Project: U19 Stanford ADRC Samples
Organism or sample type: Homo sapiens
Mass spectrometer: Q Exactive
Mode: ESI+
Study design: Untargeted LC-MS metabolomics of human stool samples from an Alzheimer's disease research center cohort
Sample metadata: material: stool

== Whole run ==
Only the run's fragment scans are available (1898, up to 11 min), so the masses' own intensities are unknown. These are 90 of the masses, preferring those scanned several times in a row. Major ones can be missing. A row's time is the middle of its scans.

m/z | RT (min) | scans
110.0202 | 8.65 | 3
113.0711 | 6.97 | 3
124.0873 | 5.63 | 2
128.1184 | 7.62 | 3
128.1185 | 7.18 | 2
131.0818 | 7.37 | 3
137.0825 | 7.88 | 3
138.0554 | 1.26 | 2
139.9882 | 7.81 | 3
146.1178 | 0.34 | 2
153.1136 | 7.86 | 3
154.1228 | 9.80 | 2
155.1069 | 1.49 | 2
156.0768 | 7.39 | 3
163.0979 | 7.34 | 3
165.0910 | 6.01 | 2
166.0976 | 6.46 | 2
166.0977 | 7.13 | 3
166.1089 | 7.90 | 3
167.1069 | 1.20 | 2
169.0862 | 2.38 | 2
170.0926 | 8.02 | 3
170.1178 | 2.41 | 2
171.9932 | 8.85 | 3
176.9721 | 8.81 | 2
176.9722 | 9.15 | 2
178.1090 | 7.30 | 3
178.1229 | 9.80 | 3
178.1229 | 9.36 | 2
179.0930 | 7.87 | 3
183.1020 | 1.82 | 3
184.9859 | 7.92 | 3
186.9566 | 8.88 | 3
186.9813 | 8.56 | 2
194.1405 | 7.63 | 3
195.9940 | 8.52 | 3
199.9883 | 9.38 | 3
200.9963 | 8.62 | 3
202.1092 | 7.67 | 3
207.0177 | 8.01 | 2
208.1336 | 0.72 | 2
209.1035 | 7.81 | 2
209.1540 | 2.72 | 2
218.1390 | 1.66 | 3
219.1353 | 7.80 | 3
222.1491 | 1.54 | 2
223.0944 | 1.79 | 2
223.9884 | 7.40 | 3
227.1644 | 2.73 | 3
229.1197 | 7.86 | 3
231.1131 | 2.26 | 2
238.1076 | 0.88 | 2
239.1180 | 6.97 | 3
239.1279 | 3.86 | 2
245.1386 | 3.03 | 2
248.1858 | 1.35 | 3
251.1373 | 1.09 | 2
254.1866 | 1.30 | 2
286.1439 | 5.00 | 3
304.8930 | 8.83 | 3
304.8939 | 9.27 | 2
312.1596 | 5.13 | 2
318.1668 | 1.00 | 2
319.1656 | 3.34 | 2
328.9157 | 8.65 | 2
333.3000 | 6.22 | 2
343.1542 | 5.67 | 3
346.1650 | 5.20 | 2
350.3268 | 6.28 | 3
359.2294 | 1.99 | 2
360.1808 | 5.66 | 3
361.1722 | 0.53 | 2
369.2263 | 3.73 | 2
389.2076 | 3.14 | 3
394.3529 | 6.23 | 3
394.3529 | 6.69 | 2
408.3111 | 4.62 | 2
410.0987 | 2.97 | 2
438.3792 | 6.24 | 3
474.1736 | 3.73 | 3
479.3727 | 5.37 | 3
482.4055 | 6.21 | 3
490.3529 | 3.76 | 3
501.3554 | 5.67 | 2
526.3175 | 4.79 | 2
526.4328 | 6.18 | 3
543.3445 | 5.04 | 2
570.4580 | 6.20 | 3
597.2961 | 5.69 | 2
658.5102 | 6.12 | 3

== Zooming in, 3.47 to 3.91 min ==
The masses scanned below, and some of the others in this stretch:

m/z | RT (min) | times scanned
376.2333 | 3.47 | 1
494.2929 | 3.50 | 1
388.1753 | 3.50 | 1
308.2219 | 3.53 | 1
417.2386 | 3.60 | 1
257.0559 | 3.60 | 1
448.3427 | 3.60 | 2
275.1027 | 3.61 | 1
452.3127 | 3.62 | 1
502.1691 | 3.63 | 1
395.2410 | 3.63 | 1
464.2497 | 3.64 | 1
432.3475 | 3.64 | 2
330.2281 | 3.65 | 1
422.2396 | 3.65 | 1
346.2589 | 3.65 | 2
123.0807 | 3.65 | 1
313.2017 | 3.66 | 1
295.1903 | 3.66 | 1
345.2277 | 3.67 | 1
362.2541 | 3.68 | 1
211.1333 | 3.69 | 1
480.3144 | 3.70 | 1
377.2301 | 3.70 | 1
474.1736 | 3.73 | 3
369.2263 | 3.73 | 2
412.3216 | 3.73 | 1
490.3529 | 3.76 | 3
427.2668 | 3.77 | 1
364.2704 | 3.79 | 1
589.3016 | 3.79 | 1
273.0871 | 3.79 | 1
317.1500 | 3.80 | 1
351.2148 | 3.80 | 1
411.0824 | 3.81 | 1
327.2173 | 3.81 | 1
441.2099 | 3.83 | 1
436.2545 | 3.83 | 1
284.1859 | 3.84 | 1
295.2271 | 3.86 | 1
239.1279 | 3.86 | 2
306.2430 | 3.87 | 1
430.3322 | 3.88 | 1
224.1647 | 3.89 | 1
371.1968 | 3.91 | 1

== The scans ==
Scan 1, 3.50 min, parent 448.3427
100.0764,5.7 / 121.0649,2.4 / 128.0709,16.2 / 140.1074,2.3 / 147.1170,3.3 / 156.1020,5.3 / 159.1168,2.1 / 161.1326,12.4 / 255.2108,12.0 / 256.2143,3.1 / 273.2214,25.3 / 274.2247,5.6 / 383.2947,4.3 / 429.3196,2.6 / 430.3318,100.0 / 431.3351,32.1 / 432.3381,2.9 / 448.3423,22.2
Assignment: Ion formula C27H46NO4+; adduct and structure open. Estimated probability 1.00.

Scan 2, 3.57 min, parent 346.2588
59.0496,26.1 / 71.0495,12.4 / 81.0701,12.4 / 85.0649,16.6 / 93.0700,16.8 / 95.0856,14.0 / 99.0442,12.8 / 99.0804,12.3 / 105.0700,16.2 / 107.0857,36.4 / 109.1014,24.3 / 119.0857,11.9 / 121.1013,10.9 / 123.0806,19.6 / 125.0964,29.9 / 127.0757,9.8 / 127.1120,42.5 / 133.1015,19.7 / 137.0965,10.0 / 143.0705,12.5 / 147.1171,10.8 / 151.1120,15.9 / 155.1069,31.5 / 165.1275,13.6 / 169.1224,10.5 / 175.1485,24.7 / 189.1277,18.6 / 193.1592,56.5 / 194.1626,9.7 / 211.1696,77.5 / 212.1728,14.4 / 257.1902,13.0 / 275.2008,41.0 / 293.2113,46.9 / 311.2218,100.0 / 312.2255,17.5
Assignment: Likely formula C18H32O5 ([M+NH4]+, ion C18H36NO5+). Estimated probability 0.92.

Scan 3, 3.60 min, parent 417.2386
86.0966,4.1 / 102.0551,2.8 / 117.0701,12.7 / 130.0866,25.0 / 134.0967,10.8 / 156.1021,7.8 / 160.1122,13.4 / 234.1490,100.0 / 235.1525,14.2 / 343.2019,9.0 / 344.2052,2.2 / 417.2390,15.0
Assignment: C23H32N2O5, seen as [M+H]+. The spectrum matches ramipril, CCOC(=O)C(CCc1ccccc1)NC(C)C(=O)N1C(C(=O)O)CC2CCCC21 (MSI level 2). Alternative with the same formula: Zabicipril (CCOC(=O)C(CCc1ccccc1)NC(C)C(=O)N1C2CCC(CC2)C1C(=O)O).

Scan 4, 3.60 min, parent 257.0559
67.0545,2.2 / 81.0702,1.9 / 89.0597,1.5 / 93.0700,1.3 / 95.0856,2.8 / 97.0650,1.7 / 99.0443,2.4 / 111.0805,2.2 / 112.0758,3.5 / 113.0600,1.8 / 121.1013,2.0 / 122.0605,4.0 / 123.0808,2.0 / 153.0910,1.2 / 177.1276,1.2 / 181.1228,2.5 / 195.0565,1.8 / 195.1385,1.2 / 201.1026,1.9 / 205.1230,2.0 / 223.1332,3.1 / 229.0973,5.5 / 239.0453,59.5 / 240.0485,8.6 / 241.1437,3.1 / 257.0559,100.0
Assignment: Likely formula C13H8N2O4 ([M+H]+, ion C13H9N2O4+). Estimated probability 0.92.

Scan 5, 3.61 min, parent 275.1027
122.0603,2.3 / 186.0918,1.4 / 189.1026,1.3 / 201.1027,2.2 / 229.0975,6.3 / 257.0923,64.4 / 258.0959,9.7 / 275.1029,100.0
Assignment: Likely formula C14H14N2O4 ([M+H]+, ion C14H15N2O4+). Estimated probability 0.96.

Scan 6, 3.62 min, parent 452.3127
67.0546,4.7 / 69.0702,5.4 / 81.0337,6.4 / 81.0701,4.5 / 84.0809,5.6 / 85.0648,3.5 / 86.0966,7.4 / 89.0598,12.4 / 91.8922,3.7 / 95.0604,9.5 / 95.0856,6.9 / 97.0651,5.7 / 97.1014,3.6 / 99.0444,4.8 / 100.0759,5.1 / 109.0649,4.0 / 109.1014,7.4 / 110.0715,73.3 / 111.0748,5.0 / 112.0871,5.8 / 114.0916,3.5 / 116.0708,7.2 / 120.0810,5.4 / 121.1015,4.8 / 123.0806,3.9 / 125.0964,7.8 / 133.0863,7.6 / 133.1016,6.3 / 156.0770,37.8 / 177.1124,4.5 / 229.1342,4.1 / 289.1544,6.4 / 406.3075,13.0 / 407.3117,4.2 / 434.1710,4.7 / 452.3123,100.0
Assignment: Likely formula C24H41N3O5 ([M+H]+, ion C24H42N3O5+). Estimated probability 0.80.
Ranked candidates for C24H41N3O5 [M+H]+: O=C(O)CCCCCCCCCCCCCCCCC(=O)NC(Cc1cnc[nH]1)C(=O)O (in silico) 0.21 | something else 0.79

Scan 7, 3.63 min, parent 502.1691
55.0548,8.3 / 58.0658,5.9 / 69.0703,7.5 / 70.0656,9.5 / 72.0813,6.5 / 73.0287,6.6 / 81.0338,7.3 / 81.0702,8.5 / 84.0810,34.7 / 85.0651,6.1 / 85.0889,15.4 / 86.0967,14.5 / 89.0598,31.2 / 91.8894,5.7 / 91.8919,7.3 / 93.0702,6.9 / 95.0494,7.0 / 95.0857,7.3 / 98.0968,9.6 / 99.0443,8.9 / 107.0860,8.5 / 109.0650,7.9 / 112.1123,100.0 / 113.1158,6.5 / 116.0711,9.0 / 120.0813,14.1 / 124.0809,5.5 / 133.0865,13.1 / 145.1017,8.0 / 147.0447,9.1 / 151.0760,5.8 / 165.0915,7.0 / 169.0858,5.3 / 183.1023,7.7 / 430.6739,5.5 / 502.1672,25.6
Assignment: Best ion formula, uncertain: C29H28NO5S+. Estimated probability 0.65. Class: Organooxygen compounds.
Ranked candidates for C29H27NO5S [M+H]+: O=C(O)c1ccc(-c2sc3cc(O)ccc3c2C(=O)c2ccc(OCCN3CCCCC3)cc2)cc1 0.21 | O=C(O)c1ccc2c(C(=O)c3ccc(OCCN4CCCCC4)cc3)c(-c3ccc(O)cc3)sc2c1 0.19 | something else 0.60

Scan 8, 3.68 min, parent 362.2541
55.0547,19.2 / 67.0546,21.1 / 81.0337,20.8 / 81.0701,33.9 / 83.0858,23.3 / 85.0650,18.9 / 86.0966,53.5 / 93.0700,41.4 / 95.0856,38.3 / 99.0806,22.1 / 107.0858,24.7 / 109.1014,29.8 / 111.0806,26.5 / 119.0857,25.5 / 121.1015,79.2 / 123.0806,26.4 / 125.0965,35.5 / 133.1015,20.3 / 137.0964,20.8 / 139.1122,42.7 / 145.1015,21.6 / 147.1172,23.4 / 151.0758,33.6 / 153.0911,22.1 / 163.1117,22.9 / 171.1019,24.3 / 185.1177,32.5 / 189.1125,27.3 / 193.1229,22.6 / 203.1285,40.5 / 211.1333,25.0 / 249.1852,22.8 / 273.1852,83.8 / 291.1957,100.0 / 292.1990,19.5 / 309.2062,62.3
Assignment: Ion formula C18H36NO6+; adduct and structure open. Estimated probability 1.00.

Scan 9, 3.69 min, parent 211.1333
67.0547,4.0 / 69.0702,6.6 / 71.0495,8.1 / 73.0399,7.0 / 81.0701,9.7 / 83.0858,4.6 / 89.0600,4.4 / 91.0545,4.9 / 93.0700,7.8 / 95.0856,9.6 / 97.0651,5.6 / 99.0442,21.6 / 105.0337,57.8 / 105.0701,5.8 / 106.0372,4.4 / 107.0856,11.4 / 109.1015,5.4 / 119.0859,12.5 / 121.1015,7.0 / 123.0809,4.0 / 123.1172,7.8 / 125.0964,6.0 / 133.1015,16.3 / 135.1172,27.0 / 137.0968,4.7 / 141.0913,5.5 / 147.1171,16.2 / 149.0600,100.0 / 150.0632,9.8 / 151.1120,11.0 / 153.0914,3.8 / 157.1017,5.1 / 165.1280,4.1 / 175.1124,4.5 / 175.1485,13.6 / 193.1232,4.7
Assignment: Ion formula C12H19O3+; adduct and structure open. Estimated probability 0.98.

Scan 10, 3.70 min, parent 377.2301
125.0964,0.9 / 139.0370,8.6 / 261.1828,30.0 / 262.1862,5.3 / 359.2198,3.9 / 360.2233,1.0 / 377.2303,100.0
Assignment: Likely formula C20H34O5 ([M+Na]+, ion C20H34NaO5+). Estimated probability 0.98.

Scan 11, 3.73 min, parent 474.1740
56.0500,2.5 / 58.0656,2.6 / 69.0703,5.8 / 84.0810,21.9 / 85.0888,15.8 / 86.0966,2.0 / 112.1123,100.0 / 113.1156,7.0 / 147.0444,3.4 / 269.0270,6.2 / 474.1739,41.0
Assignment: raloxifene, C28H27NO4S, [M+H]+, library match (level 2). SMILES O=C(c1ccc(OCCN2CCCCC2)cc1)c1c(-c2ccc(O)cc2)sc2cc(O)ccc12

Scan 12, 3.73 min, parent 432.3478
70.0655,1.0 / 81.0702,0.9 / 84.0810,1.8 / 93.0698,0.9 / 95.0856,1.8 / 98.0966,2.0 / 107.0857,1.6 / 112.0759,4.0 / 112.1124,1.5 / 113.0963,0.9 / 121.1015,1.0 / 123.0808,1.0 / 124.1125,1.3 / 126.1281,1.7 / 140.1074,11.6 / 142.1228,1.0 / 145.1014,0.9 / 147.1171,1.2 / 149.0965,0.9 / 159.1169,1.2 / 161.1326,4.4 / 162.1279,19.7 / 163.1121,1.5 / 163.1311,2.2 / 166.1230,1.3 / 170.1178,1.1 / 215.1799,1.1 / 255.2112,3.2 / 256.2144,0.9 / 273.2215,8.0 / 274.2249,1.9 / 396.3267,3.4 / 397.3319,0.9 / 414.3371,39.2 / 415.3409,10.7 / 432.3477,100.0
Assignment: Likely formula C27H45NO3 ([M+H]+, ion C27H46NO3+). Estimated probability 0.96. Class: Steroids and steroid derivatives.

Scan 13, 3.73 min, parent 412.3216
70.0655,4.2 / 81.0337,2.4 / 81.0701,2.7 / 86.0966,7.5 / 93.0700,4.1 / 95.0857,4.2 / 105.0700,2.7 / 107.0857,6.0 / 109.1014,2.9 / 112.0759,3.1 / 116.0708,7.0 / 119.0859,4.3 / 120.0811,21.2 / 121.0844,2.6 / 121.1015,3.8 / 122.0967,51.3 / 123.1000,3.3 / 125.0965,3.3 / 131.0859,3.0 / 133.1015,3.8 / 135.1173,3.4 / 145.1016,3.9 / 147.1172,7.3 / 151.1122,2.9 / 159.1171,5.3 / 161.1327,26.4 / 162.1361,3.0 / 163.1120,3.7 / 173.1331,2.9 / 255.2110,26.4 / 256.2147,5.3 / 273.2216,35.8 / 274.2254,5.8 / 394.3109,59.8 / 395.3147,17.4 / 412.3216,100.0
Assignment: Ion formula C27H42NO2+; adduct and structure open. Estimated probability 1.00.

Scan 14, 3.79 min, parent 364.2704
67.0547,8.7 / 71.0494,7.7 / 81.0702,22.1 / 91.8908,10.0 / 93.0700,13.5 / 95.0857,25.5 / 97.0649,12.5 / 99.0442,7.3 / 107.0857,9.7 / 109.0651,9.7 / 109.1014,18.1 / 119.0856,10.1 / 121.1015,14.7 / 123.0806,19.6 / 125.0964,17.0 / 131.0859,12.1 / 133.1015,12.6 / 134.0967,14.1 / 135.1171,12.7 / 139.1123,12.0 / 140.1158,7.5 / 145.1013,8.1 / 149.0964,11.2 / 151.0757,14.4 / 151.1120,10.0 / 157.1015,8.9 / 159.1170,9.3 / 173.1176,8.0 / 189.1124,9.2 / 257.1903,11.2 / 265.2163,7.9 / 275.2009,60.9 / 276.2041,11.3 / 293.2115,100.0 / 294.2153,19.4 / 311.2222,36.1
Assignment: Likely formula C18H34O6 ([M+NH4]+, ion C18H38NO6+). Estimated probability 0.94.
Ranked candidates for C18H34O6 [M+NH4]+: Phloionic acid, O=C(O)CCCCCCCC(O)C(O)CCCCCCCC(=O)O 0.46 | something else 0.54

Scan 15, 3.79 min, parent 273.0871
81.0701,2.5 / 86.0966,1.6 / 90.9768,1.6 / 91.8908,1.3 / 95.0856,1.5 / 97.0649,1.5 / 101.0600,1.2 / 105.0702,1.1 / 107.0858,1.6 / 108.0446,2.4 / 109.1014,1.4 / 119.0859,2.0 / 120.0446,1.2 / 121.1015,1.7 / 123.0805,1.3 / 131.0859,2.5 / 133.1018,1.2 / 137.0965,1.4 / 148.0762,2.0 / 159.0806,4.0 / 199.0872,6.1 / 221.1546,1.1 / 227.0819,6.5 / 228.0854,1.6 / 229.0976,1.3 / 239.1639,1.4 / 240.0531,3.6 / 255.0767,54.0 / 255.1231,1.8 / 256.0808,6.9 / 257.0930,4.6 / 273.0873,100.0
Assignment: Likely formula C14H12N2O4 ([M+H]+, ion C14H13N2O4+). Estimated probability 0.85.

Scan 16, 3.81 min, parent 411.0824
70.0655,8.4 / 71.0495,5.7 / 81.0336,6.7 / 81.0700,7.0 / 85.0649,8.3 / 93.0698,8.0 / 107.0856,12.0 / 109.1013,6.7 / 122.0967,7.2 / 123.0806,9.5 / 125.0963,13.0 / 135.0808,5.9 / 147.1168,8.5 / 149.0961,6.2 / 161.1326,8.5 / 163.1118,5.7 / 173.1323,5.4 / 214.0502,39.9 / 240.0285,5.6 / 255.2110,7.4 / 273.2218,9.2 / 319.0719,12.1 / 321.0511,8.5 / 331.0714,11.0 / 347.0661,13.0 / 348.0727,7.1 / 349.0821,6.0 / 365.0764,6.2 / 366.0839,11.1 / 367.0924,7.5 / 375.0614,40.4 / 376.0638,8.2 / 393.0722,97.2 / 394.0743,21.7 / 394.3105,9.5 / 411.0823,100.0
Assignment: Best ion formula, uncertain: C20H15N2O8+. Estimated probability 0.59.

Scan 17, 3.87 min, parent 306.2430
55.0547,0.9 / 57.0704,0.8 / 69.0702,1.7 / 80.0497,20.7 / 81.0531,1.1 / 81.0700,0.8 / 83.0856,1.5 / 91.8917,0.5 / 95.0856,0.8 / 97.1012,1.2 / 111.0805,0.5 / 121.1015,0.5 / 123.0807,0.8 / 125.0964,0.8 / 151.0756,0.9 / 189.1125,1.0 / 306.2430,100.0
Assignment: Ion formula C19H32NO2+; adduct and structure open. Estimated probability 0.98.

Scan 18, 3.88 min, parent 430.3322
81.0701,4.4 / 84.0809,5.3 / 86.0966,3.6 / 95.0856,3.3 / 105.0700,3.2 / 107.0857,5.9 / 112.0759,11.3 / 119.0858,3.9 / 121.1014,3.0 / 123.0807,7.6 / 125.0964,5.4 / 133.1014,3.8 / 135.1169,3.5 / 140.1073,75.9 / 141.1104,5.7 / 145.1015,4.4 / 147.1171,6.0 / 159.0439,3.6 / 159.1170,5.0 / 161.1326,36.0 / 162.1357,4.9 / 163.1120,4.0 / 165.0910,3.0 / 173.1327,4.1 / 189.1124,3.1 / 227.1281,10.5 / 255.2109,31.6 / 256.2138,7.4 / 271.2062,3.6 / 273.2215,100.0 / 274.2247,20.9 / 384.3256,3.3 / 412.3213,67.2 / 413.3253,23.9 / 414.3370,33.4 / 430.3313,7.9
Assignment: Ion formula C27H44NO3+; adduct and structure open. Estimated probability 1.00. Class: Steroids and steroid derivatives.

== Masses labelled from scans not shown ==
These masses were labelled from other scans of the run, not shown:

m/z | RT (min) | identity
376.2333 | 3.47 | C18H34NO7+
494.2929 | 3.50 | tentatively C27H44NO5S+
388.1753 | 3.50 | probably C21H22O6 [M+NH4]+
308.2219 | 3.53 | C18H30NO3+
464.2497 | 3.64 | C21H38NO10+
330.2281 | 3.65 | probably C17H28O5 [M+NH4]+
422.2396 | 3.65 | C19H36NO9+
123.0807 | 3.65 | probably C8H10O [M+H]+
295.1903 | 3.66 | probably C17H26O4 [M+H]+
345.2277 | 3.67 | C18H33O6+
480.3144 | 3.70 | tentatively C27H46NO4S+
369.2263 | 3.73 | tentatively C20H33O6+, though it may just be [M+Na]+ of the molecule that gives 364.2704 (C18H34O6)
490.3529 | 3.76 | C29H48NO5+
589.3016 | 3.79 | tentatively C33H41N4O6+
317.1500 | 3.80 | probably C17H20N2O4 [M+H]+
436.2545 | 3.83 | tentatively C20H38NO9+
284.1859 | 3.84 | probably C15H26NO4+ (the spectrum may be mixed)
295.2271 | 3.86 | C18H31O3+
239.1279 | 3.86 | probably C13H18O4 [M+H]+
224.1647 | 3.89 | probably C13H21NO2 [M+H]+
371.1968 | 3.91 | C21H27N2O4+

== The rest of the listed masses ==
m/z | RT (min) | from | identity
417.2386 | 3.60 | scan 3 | putatively ramipril or an isomer, C23H32N2O5 [M+H]+
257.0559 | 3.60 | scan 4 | probably C13H8N2O4 [M+H]+
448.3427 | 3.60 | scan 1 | C27H46NO4+
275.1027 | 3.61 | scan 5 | probably C14H14N2O4 [M+H]+
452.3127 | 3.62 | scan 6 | probably C24H41N3O5 [M+H]+
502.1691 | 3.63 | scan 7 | tentatively C29H28NO5S+
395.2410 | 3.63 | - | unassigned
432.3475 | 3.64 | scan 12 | probably C27H45NO3 [M+H]+
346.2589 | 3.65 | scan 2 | probably C18H32O5 [M+NH4]+
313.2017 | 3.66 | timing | probably [M+H]+ of the molecule that gives 330.2281 (C17H28O5)
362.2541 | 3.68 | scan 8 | C18H36NO6+
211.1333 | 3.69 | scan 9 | C12H19O3+
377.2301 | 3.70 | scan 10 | probably C20H34O5 [M+Na]+
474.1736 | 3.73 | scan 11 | putatively raloxifene, C28H27NO4S [M+H]+
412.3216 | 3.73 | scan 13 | C27H42NO2+
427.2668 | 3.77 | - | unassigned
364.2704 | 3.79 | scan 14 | probably C18H34O6 [M+NH4]+
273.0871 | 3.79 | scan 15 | probably C14H12N2O4 [M+H]+
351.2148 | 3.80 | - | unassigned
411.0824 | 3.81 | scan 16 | tentatively C20H15N2O8+
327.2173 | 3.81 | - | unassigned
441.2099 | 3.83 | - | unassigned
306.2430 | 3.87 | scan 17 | C19H32NO2+
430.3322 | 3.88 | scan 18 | C27H44NO3+

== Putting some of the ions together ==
- At 3.65 min, 2 masses probably come from one molecule, C17H28O5: 330.2281 [M+NH4]+ and 313.2017 [M+H]+.